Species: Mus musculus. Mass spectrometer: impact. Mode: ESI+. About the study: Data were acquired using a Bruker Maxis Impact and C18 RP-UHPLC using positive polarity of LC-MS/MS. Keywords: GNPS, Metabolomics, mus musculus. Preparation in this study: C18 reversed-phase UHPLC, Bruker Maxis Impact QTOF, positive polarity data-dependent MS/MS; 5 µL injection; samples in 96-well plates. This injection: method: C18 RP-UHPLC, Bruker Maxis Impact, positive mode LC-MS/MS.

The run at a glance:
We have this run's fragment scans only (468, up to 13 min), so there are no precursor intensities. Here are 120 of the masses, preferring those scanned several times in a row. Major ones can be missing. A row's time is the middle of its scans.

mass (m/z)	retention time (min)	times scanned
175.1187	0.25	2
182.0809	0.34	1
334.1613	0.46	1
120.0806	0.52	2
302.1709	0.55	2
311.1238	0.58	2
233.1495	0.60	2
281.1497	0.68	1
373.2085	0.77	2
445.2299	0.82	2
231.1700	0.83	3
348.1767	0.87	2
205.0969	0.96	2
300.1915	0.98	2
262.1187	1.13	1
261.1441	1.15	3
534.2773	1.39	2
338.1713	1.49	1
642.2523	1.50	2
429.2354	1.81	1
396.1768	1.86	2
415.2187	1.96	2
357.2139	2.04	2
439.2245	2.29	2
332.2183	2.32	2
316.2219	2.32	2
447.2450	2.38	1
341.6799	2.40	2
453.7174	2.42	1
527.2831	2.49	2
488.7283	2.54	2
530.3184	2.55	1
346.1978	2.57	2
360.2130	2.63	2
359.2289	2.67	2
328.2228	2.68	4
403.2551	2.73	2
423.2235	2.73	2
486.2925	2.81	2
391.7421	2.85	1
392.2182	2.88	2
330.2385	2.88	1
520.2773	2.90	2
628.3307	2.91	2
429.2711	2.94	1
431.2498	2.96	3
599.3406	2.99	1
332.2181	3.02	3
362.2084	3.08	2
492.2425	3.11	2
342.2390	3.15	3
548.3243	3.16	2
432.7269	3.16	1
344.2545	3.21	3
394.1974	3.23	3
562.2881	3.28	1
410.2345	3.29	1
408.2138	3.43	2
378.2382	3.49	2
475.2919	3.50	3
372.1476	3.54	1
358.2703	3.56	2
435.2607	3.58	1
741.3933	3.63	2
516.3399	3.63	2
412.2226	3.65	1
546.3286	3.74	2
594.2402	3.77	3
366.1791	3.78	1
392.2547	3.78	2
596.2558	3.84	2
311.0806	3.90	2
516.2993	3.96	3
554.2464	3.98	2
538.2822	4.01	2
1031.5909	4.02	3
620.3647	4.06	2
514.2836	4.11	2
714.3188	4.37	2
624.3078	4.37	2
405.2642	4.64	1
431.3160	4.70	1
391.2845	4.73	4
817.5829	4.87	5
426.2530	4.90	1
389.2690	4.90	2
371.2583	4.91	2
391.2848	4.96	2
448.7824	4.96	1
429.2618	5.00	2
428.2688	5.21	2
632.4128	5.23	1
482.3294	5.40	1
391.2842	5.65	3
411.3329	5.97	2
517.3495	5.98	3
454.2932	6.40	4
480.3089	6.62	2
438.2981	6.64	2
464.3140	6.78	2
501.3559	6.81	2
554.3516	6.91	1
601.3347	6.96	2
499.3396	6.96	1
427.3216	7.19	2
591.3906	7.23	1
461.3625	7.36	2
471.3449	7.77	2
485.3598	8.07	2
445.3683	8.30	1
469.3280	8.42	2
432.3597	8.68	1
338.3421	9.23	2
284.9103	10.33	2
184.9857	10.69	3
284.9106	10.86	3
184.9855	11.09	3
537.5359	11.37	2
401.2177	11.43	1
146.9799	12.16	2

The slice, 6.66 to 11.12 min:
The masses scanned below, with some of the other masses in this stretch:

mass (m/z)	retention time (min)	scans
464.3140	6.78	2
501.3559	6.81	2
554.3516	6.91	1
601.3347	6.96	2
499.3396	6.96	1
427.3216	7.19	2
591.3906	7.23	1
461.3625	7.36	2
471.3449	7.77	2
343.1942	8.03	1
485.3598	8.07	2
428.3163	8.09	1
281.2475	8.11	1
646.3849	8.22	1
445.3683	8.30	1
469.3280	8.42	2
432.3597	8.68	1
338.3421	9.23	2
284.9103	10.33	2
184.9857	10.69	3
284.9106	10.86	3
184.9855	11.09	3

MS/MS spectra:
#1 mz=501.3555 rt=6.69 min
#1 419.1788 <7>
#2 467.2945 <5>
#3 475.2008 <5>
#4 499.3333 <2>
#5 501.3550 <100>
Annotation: Ion formula probably C29H50NaO5+. A better scan would help confirm this.

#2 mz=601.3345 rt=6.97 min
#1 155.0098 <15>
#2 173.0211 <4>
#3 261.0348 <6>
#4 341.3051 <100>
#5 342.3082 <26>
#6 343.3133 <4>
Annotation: Likely the lipid LPI 18:0 (C27H53O12P, [M+H]+). (p = 0.78).
Peak assignments: m/z 155.0098 C3H8O5P+; m/z 341.3051 C21H41O3+

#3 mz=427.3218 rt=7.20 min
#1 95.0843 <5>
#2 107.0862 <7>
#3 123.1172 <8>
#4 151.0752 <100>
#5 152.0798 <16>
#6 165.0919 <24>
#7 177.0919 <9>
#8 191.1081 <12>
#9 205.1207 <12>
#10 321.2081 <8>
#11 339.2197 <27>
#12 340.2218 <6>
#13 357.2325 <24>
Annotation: Ion formula probably C28H43O3+. May be an in-source fragment.

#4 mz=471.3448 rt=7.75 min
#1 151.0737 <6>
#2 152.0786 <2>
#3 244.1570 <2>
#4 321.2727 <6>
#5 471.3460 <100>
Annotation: Ion formula probably C28H48NaO4+. A better scan would help confirm this.

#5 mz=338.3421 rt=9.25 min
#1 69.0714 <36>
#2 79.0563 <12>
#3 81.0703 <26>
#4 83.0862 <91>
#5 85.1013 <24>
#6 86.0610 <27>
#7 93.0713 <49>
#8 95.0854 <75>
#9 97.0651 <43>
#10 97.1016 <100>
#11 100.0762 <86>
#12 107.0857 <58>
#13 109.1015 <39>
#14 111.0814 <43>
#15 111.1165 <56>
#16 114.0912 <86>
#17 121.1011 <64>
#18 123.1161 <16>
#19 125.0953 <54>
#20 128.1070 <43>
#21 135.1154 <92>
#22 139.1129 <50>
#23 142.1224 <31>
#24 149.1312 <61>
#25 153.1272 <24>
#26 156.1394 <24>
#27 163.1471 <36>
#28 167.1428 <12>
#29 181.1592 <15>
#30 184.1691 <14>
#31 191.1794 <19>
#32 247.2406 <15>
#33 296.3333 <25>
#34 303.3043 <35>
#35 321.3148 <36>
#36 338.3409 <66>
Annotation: Likely formula C22H43NO ([M+H]+, ion C22H44NO+). (p = 0.96). Likely class: Fatty Acyls.
Peak assignments: m/z 81.0703 C6H9+; m/z 83.0862 C6H11+; m/z 85.1013 C6H13+; m/z 95.0854 C7H11+; m/z 97.0651 C6H9O+; m/z 97.1016 C7H13+; m/z 100.0762 C5H10NO+; m/z 107.0857 C8H11+; m/z 109.1015 C8H13+; m/z 111.1165 C8H15+; m/z 114.0912 C6H12NO+; m/z 121.1011 C9H13+; m/z 123.1161 C9H15+; m/z 125.0953 C8H13O+; m/z 128.1070 C7H14NO+; m/z 142.1224 C8H16NO+; m/z 153.1272 C10H17O+; m/z 163.1471 C12H19+; m/z 167.1428 C11H19O+; m/z 181.1592 C12H21O+; m/z 184.1691 C11H22NO+; m/z 303.3043 C22H39+ loss of H2O + NH3; m/z 321.3148 C22H41O+ loss of NH3; m/z 338.3409 C22H44NO+ (precursor)

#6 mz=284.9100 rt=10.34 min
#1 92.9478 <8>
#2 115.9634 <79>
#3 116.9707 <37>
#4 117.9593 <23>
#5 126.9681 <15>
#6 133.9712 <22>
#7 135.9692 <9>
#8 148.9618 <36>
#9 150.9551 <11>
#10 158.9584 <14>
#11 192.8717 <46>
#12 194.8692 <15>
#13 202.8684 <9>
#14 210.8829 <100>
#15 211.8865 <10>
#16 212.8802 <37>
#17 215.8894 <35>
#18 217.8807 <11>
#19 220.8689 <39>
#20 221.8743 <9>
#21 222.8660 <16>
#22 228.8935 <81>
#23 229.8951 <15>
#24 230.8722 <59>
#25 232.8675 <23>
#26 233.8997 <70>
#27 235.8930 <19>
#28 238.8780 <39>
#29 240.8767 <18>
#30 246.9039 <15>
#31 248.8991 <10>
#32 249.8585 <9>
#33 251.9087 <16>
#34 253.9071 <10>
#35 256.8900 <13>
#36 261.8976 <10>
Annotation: Likely inorganic or metal-containing ion. (p = 0.80)

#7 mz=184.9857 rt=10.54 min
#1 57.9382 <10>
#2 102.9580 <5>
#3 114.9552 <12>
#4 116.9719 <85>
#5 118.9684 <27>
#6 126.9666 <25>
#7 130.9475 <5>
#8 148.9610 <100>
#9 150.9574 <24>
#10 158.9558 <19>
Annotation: Likely inorganic or metal-containing ion. (p = 0.80)

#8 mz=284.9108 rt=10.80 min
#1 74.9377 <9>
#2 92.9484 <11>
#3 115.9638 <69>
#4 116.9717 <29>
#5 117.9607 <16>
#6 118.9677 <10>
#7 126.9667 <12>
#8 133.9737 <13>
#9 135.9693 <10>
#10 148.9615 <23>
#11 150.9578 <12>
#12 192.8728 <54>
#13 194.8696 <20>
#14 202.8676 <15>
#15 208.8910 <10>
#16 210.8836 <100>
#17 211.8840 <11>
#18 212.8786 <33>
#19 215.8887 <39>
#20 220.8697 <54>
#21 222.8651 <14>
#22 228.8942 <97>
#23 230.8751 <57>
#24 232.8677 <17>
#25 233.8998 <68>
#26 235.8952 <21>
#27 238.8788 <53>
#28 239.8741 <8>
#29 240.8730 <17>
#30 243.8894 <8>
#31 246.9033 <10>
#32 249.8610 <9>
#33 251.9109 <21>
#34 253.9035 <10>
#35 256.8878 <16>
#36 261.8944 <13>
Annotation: Likely inorganic or metal-containing ion. (p = 0.80)

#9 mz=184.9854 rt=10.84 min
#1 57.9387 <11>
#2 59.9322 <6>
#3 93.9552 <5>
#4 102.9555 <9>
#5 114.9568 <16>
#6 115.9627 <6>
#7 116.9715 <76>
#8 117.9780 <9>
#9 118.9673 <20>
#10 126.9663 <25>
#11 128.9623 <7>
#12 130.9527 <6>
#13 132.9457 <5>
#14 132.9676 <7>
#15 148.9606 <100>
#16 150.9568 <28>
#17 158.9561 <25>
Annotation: Likely inorganic or metal-containing ion. (p = 0.80)

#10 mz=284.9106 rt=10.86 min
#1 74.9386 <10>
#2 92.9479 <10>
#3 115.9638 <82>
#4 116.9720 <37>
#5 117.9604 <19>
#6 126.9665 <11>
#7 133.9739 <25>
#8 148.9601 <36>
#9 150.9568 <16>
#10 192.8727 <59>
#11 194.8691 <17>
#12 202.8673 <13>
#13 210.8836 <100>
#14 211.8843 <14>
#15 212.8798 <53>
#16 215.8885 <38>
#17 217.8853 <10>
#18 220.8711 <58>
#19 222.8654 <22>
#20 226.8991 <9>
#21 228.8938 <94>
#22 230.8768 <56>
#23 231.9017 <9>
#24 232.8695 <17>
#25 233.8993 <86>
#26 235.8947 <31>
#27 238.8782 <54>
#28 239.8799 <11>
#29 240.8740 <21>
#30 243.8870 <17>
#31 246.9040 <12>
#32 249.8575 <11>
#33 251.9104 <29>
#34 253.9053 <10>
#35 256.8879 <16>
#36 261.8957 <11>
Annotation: Likely inorganic or metal-containing ion. (p = 0.80)

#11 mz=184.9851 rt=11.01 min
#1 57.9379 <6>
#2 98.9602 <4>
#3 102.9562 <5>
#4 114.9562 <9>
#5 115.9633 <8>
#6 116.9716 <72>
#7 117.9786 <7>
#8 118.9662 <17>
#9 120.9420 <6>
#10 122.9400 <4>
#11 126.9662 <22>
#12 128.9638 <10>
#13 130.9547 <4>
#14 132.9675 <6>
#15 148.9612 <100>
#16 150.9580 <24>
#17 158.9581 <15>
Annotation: Likely inorganic or metal-containing ion. (p = 0.80)

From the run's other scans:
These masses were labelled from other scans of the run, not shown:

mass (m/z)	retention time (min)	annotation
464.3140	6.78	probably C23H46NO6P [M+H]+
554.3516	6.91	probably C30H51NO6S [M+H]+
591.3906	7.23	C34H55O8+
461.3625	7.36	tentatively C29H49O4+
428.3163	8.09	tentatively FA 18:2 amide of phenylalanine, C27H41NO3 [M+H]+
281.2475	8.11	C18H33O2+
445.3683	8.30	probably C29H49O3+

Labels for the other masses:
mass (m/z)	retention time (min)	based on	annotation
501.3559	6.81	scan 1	tentatively C29H50NaO5+
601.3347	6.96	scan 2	likely LPI 18:0, C27H53O12P [M+H]+
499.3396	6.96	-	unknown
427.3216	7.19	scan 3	tentatively C28H43O3+
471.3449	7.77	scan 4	tentatively C28H48NaO4+
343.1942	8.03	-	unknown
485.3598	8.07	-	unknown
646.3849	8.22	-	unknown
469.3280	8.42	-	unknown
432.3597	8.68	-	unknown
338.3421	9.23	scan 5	probably C22H43NO [M+H]+
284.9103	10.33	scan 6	probably an inorganic or metal-containing ion
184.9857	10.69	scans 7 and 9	probably an inorganic or metal-containing ion
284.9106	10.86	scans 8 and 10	probably an inorganic or metal-containing ion
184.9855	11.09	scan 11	probably an inorganic or metal-containing ion